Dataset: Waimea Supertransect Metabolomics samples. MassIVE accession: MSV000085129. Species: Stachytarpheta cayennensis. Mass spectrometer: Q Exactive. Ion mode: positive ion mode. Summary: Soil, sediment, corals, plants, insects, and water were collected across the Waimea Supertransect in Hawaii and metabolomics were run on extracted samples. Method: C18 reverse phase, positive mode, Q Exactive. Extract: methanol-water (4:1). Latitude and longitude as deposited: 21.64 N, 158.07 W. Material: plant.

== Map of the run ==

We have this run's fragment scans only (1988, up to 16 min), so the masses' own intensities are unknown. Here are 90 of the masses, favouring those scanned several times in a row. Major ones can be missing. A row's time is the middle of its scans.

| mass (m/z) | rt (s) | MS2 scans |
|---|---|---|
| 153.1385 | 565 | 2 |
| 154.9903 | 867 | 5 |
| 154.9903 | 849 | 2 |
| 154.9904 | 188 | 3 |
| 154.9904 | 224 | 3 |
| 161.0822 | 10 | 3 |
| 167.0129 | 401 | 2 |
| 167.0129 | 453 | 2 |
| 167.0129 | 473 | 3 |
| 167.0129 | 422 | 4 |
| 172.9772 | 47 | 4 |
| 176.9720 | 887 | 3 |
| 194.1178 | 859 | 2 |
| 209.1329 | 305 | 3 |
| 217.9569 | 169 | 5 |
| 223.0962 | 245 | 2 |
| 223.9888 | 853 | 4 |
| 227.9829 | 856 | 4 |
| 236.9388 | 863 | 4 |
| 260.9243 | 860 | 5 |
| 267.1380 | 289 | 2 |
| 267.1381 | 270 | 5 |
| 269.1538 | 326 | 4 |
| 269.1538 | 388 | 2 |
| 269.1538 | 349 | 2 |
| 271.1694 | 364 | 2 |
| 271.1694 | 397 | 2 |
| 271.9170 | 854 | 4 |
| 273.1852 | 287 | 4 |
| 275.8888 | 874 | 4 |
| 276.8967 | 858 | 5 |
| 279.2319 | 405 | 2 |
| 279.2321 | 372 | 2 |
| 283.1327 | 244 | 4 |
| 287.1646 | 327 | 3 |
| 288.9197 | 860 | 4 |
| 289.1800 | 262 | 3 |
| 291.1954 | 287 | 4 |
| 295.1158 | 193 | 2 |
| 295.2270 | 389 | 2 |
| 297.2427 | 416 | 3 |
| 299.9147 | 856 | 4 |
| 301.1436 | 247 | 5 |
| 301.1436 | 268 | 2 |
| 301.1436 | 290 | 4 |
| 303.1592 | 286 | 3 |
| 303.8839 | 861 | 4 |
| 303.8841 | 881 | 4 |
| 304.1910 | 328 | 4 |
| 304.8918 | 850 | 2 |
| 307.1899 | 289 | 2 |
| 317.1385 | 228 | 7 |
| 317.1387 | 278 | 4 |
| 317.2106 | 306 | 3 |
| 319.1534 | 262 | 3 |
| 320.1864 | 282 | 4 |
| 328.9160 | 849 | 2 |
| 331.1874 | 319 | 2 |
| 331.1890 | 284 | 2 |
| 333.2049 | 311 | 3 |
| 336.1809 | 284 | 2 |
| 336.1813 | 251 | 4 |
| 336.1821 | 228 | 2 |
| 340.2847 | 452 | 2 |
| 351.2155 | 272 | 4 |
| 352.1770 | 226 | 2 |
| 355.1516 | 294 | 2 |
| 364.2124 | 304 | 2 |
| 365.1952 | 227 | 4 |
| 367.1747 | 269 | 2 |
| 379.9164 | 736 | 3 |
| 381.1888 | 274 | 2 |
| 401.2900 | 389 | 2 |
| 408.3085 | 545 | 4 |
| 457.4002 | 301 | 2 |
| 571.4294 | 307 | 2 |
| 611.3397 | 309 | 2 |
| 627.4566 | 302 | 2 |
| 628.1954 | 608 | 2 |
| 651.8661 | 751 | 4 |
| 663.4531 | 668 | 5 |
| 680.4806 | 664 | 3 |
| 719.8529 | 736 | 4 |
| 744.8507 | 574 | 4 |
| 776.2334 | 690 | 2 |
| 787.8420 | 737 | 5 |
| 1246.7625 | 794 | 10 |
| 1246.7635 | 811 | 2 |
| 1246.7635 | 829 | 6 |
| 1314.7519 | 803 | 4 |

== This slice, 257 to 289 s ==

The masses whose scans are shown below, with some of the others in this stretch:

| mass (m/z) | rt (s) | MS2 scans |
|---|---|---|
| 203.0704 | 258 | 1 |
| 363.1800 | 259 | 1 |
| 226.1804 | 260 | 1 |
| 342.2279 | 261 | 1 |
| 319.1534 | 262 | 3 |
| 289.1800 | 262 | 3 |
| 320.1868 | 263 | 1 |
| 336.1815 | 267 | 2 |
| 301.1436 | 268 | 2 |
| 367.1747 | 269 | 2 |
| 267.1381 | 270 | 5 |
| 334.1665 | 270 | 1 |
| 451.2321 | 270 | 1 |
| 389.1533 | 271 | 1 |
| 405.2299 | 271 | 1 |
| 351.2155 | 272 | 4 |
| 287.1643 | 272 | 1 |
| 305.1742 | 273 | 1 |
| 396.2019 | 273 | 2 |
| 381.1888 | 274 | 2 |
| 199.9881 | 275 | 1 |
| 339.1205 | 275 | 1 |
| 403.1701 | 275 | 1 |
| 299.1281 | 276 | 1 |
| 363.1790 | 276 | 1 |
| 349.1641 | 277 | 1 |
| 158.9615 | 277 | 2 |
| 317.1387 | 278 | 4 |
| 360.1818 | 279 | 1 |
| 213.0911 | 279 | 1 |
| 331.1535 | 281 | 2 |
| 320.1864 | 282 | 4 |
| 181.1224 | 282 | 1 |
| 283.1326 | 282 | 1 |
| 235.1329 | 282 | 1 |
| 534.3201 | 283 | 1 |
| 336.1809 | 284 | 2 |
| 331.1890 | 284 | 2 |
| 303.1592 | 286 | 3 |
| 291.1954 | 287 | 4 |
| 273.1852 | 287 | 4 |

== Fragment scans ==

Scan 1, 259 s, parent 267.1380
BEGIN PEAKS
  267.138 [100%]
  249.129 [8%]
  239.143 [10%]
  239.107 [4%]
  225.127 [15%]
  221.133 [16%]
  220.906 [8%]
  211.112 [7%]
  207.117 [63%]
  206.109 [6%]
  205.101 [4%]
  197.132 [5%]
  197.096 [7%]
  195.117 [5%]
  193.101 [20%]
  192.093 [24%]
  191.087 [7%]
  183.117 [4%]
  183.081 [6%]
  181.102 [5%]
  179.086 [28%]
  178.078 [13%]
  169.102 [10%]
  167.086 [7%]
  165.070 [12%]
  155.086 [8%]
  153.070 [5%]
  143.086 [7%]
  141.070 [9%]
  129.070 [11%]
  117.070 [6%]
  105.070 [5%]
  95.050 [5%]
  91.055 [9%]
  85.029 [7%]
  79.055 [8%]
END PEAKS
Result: The ion is C18H19O2+. Estimated probability 1.00.
Annotated peaks:
m/z 267.138 precursor
m/z 249.129 C18H17O+ loss of H2O
m/z 239.143 C17H19O+ loss of CO
m/z 239.107 C16H15O2+ loss of C2H4
m/z 225.127 C16H17O+ loss of C2H2O
m/z 221.133 C17H17+ loss of CH2O2
m/z 211.112 C15H15O+ loss of C3H4O
m/z 207.117 C16H15+ loss of C2H4O2
m/z 205.101 C16H13+ loss of C2H6O2
m/z 197.132 C15H17+ loss of C3H2O2
m/z 197.096 C14H13O+ loss of C4H6O
m/z 195.117 C15H15+ loss of C3H4O2
m/z 193.101 C15H13+ loss of C3H6O2
m/z 192.093 C15H12+•
m/z 191.087 C15H11+ loss of C3H8O2
m/z 183.117 C14H15+ loss of C4H4O2
m/z 183.081 C13H11O+ loss of C5H8O
m/z 181.102 C14H13+ loss of C4H6O2
m/z 179.086 C14H11+ loss of C4H8O2
m/z 178.078 C14H10+•
m/z 169.102 C13H13+ loss of C5H6O2
m/z 167.086 C13H11+
m/z 165.070 C13H9+
m/z 155.086 C12H11+
m/z 153.070 C12H9+
m/z 143.086 C11H11+
m/z 141.070 C11H9+
m/z 129.070 C10H9+
m/z 117.070 C9H9+
m/z 105.070 C8H9+
m/z 95.050 C6H7O+
m/z 91.055 C7H7+
m/z 85.029 C4H5O2+
m/z 79.055 C6H7+

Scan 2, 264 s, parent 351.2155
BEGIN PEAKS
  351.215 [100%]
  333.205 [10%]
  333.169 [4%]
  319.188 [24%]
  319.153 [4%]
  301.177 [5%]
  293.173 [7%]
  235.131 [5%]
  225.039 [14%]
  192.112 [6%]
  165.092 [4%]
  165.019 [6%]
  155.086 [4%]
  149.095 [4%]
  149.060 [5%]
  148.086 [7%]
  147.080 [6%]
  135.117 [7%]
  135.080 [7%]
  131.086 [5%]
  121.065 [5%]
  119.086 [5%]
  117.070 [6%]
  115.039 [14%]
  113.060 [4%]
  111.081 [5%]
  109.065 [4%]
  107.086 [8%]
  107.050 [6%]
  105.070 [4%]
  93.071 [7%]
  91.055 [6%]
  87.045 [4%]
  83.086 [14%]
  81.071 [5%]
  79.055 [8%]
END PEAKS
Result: Likely formula C18H32O5 ([M+Na]+, ion C18H32NaO5+). A better scan would help confirm this. Estimated probability 0.88.
Annotated peaks:
m/z 351.215 precursor
m/z 333.205 C18H30NaO4+ loss of H2O
m/z 319.188 C17H28NaO4+ loss of CH4O
m/z 293.173 C15H26NaO4+ loss of C3H6O
m/z 235.131 C12H20NaO3+
m/z 165.092 C10H13O2+
m/z 155.086 C12H11+
m/z 149.060 C9H9O2+
m/z 135.117 C10H15+
m/z 131.086 C10H11+
m/z 121.065 C8H9O+
m/z 119.086 C9H11+
m/z 117.070 C9H9+
m/z 115.039 C5H7O3+
m/z 113.060 C6H9O2+
m/z 111.081 C7H11O+
m/z 109.065 C7H9O+
m/z 107.086 C8H11+
m/z 107.050 C7H7O+
m/z 105.070 C8H9+
m/z 93.071 C7H9+
m/z 91.055 C7H7+
m/z 87.045 C4H7O2+
m/z 83.086 C6H11+
m/z 81.071 C6H9+
m/z 79.055 C6H7+

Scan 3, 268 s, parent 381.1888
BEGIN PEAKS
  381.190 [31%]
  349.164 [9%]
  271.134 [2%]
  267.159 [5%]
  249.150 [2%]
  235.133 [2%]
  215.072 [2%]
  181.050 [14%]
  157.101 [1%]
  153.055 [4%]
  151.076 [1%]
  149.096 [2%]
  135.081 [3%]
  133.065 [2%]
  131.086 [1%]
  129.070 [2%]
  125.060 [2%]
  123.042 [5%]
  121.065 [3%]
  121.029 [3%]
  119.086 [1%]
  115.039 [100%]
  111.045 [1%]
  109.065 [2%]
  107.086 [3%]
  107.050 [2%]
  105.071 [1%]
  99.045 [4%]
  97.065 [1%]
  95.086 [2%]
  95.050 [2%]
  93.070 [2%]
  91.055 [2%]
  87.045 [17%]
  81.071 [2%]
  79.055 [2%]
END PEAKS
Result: Ion formula probably C20H29O7+. This ion alone may not settle the call. Estimated probability 0.54.
Annotated peaks:
m/z 381.190 precursor
m/z 349.164 C19H25O6+ loss of CH4O
m/z 267.159 C15H23O4+
m/z 181.050 C9H9O4+
m/z 153.055 C8H9O3+
m/z 115.039 C5H7O3+
m/z 99.045 C5H7O2+
m/z 87.045 C4H7O2+

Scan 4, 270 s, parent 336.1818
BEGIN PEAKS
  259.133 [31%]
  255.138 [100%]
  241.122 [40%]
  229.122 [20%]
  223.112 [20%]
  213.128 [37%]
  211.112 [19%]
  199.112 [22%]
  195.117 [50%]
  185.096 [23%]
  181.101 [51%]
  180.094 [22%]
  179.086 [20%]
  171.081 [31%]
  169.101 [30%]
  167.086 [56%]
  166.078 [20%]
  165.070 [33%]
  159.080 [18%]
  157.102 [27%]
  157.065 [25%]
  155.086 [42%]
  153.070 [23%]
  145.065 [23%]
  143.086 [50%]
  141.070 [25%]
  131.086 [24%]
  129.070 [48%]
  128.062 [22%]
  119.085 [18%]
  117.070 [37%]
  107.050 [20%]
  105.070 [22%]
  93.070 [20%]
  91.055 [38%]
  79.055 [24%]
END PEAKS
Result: Reads as calcium adduct ion (CaC14H32O6+). Estimated probability 0.61.

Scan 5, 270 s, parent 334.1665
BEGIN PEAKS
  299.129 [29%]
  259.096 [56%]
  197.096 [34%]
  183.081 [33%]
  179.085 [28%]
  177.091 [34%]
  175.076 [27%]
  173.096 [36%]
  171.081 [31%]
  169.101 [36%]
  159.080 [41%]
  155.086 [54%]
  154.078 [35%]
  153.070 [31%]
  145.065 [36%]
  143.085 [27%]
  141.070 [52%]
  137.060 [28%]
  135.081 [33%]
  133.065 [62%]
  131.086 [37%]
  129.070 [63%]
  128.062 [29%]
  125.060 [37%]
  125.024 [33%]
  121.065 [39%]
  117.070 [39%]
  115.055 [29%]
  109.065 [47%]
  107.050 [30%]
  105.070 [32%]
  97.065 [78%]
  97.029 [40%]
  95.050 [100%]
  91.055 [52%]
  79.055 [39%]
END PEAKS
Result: Likely formula C18H20O5 ([M+NH4]+, ion C18H24NO5+). Estimated probability 0.78.
Annotated peaks:
m/z 299.129 C18H19O4+ loss of H2O + NH3
m/z 259.096 C15H15O4+ loss of C3H9NO
m/z 197.096 C14H13O+
m/z 183.081 C13H11O+
m/z 177.091 C11H13O2+
m/z 175.076 C11H11O2+
m/z 173.096 C12H13O+
m/z 171.081 C12H11O+
m/z 169.101 C13H13+
m/z 159.080 C11H11O+
m/z 155.086 C12H11+
m/z 154.078 C12H10+•
m/z 153.070 C12H9+
m/z 145.065 C10H9O+
m/z 143.085 C11H11+
m/z 141.070 C11H9+
m/z 137.060 C8H9O2+
m/z 135.081 C9H11O+
m/z 133.065 C9H9O+
m/z 131.086 C10H11+
m/z 129.070 C10H9+
m/z 128.062 C10H8+•
m/z 125.060 C7H9O2+
m/z 125.024 C6H5O3+
m/z 121.065 C8H9O+
m/z 117.070 C9H9+
m/z 115.055 C9H7+
m/z 109.065 C7H9O+
m/z 107.050 C7H7O+
m/z 105.070 C8H9+
m/z 97.065 C6H9O+
m/z 97.029 C5H5O2+
m/z 95.050 C6H7O+
m/z 91.055 C7H7+
m/z 79.055 C6H7+

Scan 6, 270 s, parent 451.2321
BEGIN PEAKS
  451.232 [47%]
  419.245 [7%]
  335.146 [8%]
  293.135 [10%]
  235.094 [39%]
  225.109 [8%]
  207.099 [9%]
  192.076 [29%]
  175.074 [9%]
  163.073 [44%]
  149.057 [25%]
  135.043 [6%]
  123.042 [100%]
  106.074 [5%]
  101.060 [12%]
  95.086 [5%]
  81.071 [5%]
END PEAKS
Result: Small ions: 101.060 C5H9O2+, 95.086 C7H11+, 81.071 C6H9+. No formula scored well. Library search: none.

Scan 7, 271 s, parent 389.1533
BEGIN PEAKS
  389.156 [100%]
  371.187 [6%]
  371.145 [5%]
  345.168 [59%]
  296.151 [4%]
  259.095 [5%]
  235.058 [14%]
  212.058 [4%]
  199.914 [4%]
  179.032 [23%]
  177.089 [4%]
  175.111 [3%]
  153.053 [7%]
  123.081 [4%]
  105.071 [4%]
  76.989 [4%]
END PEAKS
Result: Small ions: 123.081 C8H11O+, 105.071 C8H9+. No formula scored well. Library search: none.

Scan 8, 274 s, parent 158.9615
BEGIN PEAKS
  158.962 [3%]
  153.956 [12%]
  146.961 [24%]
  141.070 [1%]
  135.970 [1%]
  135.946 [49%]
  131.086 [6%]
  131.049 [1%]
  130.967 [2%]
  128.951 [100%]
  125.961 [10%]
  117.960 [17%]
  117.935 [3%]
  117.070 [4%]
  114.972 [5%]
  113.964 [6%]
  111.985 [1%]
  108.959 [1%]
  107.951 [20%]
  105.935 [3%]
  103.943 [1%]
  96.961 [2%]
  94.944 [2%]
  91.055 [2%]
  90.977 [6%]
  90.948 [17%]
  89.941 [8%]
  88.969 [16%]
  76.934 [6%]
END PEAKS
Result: Likely salt cluster ion. Estimated probability 0.80.

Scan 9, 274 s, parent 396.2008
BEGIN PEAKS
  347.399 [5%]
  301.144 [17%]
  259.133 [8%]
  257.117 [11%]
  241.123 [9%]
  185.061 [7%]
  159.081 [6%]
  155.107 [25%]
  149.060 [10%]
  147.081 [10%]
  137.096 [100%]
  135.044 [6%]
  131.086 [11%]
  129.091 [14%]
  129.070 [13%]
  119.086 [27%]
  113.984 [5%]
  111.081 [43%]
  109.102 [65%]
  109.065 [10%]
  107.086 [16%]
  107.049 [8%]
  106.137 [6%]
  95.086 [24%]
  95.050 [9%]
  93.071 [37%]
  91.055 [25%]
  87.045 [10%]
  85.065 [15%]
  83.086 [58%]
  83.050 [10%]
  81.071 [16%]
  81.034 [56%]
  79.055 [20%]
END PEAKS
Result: Likely formula C20H26O7 ([M+NH4]+, ion C20H30NO7+). A better scan would help confirm this. Estimated probability 0.85.
Annotated peaks:
m/z 301.144 C18H21O4+
m/z 259.133 C16H19O3+
m/z 185.061 C12H9O2+
m/z 159.081 C11H11O+
m/z 155.107 C9H15O2+
m/z 149.060 C9H9O2+
m/z 147.081 C10H11O+
m/z 137.096 C9H13O+
m/z 135.044 C8H7O2+
m/z 131.086 C10H11+
m/z 129.091 C7H13O2+
m/z 129.070 C10H9+
m/z 119.086 C9H11+
m/z 111.081 C7H11O+
m/z 109.102 C8H13+
m/z 109.065 C7H9O+
m/z 107.086 C8H11+
m/z 107.049 C7H7O+
m/z 95.086 C7H11+
m/z 95.050 C6H7O+
m/z 93.071 C7H9+
m/z 91.055 C7H7+
m/z 87.045 C4H7O2+
m/z 85.065 C5H9O+
m/z 83.086 C6H11+
m/z 83.050 C5H7O+
m/z 81.071 C6H9+
m/z 81.034 C5H5O+
m/z 79.055 C6H7+

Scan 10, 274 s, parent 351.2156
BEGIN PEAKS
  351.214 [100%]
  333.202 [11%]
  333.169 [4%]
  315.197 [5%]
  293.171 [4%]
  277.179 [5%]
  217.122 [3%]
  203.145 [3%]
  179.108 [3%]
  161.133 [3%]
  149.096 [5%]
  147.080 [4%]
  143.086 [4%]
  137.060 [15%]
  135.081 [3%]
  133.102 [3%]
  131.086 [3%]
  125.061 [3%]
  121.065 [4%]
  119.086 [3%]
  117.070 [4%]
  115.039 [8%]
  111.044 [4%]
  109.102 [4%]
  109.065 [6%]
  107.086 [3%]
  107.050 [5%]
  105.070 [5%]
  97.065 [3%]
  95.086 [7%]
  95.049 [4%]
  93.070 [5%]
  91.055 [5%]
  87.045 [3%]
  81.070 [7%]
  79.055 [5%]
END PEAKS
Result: Losses from the precursor: 2 H2O to 315.197. Small ions: 161.133 C12H17+, 143.086 C11H11+, 133.102 C10H13+, 131.086 C10H11+, 119.086 C9H11+, 117.070 C9H9+, 115.039 C5H7O3+, 109.102 C8H13+, 107.086 C8H11+, 107.050 C7H7O+, 105.070 C8H9+, 95.086 C7H11+, 93.070 C7H9+, 91.055 C7H7+, 87.045 C4H7O2+, 81.070 C6H9+, 79.055 C6H7+. Often a marker: 91.055 (benzyl or tropylium); isomers are possible. No formula scored well. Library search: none.

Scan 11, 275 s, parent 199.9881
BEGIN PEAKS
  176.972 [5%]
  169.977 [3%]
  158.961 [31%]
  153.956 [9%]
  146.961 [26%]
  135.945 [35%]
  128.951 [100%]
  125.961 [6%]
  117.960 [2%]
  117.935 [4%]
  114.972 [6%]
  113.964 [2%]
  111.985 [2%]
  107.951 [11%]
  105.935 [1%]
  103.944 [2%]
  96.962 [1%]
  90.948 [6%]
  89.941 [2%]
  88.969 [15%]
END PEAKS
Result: Likely inorganic or metal-containing ion. Estimated probability 0.80.

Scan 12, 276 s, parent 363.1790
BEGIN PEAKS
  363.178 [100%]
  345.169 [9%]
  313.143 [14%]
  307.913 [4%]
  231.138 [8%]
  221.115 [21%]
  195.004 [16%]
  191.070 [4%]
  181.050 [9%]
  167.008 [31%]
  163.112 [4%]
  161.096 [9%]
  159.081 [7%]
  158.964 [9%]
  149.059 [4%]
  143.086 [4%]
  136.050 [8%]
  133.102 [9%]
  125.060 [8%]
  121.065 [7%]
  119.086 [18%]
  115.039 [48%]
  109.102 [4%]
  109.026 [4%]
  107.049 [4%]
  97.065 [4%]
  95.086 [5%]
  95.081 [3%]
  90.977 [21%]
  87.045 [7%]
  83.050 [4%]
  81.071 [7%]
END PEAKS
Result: Losses from the precursor: H2O to 345.169, C5H8O4 to 231.138. Small ions: 143.086 C11H11+, 133.102 C10H13+, 121.065 C8H9O+, 119.086 C9H11+, 115.039 C5H7O3+, 109.102 C8H13+, 95.086 C7H11+, 87.045 C4H7O2+, 83.050 C5H7O+, 81.071 C6H9+. No formula scored well. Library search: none.

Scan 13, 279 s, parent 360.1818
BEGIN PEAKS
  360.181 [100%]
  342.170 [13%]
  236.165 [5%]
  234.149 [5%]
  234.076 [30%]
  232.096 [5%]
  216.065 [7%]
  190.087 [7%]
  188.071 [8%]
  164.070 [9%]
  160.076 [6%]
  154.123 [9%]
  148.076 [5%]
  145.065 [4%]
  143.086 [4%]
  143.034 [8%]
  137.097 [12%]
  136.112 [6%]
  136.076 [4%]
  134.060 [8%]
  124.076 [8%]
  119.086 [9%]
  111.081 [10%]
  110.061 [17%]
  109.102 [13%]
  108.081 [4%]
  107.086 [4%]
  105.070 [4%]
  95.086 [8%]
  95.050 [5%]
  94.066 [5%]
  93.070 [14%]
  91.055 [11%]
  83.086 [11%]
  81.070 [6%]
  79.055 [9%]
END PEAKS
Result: The ion is C20H26NO5+. Estimated probability 0.99.
Annotated peaks:
m/z 360.181 precursor
m/z 342.170 C20H24NO4+ loss of H2O
m/z 236.165 C14H22NO2+
m/z 234.149 C14H20NO2+
m/z 234.076 C12H12NO4+
m/z 232.096 C13H14NO3+
m/z 216.065 C12H10NO3+
m/z 190.087 C11H12NO2+
m/z 188.071 C11H10NO2+
m/z 164.070 C9H10NO2+
m/z 160.076 C10H10NO+
m/z 154.123 C9H16NO+
m/z 148.076 C9H10NO+
m/z 145.065 C10H9O+
m/z 143.086 C11H11+
m/z 143.034 C6H7O4+
m/z 137.097 C9H13O+
m/z 136.112 C9H14N+
m/z 136.076 C8H10NO+
m/z 134.060 C8H8NO+
m/z 124.076 C7H10NO+
m/z 119.086 C9H11+
m/z 111.081 C7H11O+
m/z 110.061 C6H8NO+
m/z 109.102 C8H13+
m/z 108.081 C7H10N+
m/z 107.086 C8H11+
m/z 105.070 C8H9+
m/z 95.086 C7H11+
m/z 95.050 C6H7O+
m/z 94.066 C6H8N+
m/z 93.070 C7H9+
m/z 91.055 C7H7+
m/z 83.086 C6H11+
m/z 81.070 C6H9+
m/z 79.055 C6H7+

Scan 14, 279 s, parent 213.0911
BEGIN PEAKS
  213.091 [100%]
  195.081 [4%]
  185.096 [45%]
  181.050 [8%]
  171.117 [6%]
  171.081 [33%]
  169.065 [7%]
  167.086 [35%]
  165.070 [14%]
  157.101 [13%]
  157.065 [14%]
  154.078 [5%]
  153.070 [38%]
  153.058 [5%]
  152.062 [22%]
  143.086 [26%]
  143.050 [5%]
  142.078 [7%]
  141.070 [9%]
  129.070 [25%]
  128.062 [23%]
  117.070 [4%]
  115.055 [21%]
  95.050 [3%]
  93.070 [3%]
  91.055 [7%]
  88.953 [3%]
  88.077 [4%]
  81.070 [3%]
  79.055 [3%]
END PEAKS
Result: The ion is C14H13O2+. Estimated probability 1.00.
Annotated peaks:
m/z 213.091 precursor
m/z 195.081 C14H11O+ loss of H2O
m/z 185.096 C13H13O+ loss of CO
m/z 171.081 C12H11O+ loss of C2H2O
m/z 169.065 C12H9O+ loss of C2H4O
m/z 167.086 C13H11+ loss of CH2O2
m/z 165.070 C13H9+ loss of CH4O2
m/z 157.101 C12H13+ loss of C2O2
m/z 157.065 C11H9O+ loss of C3H4O
m/z 154.078 C12H10+•
m/z 153.070 C12H9+ loss of C2H4O2
m/z 152.062 C12H8+•
m/z 143.086 C11H11+ loss of C3H2O2
m/z 143.050 C10H7O+ loss of C4H6O
m/z 142.078 C11H10+•
m/z 141.070 C11H9+ loss of C3H4O2
m/z 129.070 C10H9+ loss of C4H4O2
m/z 128.062 C10H8+•
m/z 117.070 C9H9+ loss of C5H4O2
m/z 115.055 C9H7+ loss of C5H6O2
m/z 95.050 C6H7O+
m/z 93.070 C7H9+
m/z 91.055 C7H7+
m/z 81.070 C6H9+
m/z 79.055 C6H7+

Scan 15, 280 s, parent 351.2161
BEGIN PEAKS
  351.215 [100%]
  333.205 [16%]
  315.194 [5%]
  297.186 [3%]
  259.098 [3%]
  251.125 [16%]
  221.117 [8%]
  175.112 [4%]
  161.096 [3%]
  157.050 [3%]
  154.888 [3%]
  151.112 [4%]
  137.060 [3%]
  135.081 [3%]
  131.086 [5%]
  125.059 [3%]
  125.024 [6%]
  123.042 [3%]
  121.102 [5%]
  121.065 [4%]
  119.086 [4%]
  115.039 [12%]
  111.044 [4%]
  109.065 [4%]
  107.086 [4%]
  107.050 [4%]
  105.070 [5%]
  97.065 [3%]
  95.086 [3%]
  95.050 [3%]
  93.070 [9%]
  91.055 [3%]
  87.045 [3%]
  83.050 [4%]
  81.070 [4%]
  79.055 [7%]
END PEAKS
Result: Losses from the precursor: 3 H2O to 297.186. Small ions: 131.086 C10H11+, 121.102 C9H13+, 119.086 C9H11+, 115.039 C5H7O3+, 109.065 C7H9O+, 107.086 C8H11+, 107.050 C7H7O+, 105.070 C8H9+, 95.086 C7H11+, 95.050 C6H7O+, 93.070 C7H9+, 91.055 C7H7+, 87.045 C4H7O2+, 83.050 C5H7O+, 81.070 C6H9+, 79.055 C6H7+. Often a marker: 91.055 (benzyl or tropylium); isomers are possible. No formula scored well. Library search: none.

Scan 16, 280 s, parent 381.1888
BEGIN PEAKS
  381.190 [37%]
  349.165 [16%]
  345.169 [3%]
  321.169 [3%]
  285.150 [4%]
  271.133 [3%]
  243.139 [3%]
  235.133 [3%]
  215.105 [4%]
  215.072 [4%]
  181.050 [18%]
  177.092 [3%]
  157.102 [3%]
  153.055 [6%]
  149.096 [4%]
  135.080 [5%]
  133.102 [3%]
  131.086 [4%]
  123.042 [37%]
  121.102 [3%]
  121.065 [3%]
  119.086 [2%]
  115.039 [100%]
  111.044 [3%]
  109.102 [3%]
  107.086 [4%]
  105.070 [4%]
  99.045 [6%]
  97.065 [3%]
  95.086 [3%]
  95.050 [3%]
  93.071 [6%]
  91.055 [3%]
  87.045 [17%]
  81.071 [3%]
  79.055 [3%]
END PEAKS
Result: Ion formula probably C20H29O7+. A better scan would help confirm this. Estimated probability 0.65.
Annotated peaks:
m/z 381.190 precursor
m/z 349.165 C19H25O6+ loss of CH4O
m/z 181.050 C9H9O4+
m/z 153.055 C8H9O3+
m/z 149.096 C10H13O+
m/z 135.080 C9H11O+
m/z 131.086 C10H11+
m/z 115.039 C5H7O3+
m/z 99.045 C5H7O2+
m/z 93.071 C7H9+
m/z 87.045 C4H7O2+

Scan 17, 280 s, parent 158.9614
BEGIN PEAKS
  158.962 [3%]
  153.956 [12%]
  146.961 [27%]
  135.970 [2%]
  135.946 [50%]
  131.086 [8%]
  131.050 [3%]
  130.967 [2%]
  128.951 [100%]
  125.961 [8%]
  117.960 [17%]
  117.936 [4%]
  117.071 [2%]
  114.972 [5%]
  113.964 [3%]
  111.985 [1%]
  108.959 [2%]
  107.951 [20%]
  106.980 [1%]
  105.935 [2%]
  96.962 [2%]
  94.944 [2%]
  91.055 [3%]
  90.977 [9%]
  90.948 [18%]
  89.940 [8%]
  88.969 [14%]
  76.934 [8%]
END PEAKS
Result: Likely salt cluster ion. Estimated probability 0.80.

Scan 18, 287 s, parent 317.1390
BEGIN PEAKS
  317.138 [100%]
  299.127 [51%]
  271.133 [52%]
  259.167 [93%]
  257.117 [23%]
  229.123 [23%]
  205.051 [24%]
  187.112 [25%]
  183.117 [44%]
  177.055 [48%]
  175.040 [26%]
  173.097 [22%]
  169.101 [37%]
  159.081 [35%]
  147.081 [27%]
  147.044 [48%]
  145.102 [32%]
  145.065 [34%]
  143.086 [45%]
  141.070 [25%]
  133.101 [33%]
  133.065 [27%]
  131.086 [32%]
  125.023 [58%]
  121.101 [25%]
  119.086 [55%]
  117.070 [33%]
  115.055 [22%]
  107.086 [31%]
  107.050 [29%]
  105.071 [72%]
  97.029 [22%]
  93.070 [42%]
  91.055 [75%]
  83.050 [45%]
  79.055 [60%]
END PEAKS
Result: Ion formula probably C18H21O5+. Estimated probability 0.53.
Candidates for C18H20O5 [M+H]+, with the chance of each:
Sorgolactone, CC1=CC(OC=C2C(=O)OC3C4=C(CCCC4C)CC23)OC1=O 0.19
not listed 0.81
Annotated peaks:
m/z 317.138 precursor
m/z 299.127 C18H19O4+ loss of H2O
m/z 271.133 C17H19O3+ loss of CH2O2
m/z 257.117 C16H17O3+ loss of C2H4O2
m/z 229.123 C15H17O2+ loss of C3H4O3
m/z 205.051 C11H9O4+
m/z 187.112 C13H15O+
m/z 183.117 C14H15+
m/z 177.055 C10H9O3+
m/z 175.040 C10H7O3+
m/z 173.097 C12H13O+
m/z 169.101 C13H13+
m/z 159.081 C11H11O+
m/z 147.081 C10H11O+
m/z 147.044 C9H7O2+
m/z 145.102 C11H13+
m/z 145.065 C10H9O+
m/z 143.086 C11H11+
m/z 141.070 C11H9+
m/z 133.101 C10H13+
m/z 133.065 C9H9O+
m/z 131.086 C10H11+
m/z 125.023 C6H5O3+
m/z 121.101 C9H13+
m/z 119.086 C9H11+
m/z 117.070 C9H9+
m/z 115.055 C9H7+
m/z 107.086 C8H11+
m/z 107.050 C7H7O+
m/z 105.071 C8H9+
m/z 97.029 C5H5O2+
m/z 93.070 C7H9+
m/z 91.055 C7H7+
m/z 83.050 C5H7O+
m/z 79.055 C6H7+

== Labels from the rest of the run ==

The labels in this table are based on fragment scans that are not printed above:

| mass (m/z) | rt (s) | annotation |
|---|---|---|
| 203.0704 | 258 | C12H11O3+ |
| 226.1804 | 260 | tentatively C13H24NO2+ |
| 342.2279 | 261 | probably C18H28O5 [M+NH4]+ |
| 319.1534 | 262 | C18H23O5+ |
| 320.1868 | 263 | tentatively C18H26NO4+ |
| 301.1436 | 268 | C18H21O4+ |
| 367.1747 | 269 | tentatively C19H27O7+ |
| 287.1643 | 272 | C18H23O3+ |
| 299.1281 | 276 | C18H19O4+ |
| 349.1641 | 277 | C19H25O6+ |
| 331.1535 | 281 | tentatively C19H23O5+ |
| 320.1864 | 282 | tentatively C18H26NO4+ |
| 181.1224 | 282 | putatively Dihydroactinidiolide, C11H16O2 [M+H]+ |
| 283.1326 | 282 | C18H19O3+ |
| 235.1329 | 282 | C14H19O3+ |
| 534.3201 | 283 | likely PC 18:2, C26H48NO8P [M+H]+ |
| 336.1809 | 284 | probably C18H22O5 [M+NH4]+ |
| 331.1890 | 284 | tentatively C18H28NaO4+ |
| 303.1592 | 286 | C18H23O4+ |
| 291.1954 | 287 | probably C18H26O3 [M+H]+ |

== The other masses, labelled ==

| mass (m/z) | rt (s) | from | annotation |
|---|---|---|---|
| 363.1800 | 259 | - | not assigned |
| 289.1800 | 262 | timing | probably [M+H-2H2O]+ of the molecule that gives 342.2279 (C18H28O5) |
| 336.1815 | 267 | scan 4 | probably a calcium adduct ion |
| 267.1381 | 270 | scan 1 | C18H19O2+ |
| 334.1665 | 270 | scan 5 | probably C18H20O5 [M+NH4]+ |
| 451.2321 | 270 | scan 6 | not assigned |
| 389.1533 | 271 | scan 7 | not assigned |
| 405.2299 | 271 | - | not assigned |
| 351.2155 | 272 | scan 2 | probably C18H32O5 [M+Na]+ |
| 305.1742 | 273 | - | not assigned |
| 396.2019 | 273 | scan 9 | probably C20H26O7 [M+NH4]+ |
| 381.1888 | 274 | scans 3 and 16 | tentatively C20H29O7+ |
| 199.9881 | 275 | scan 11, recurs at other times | probably an inorganic or metal-containing ion (perhaps background, or a peak's tail) |
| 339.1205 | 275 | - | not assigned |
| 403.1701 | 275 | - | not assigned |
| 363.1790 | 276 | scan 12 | not assigned |
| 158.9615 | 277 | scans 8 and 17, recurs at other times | probably a salt cluster ion (perhaps background, or a peak's tail) |
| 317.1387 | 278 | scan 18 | tentatively C18H21O5+ |
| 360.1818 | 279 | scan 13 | C20H26NO5+ |
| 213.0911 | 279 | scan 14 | C14H13O2+ |
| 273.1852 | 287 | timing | probably [M+H-H2O]+ of the molecule that gives 291.1954 (C18H26O3) |

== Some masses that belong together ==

- At 261 s, 2 masses probably come from one molecule, C18H28O5: 342.2279 [M+NH4]+ and 289.1800 [M+H-2H2O]+.
- At 287 s, 2 masses probably come from one molecule, C18H26O3: 291.1954 [M+H]+ and 273.1852 [M+H-H2O]+.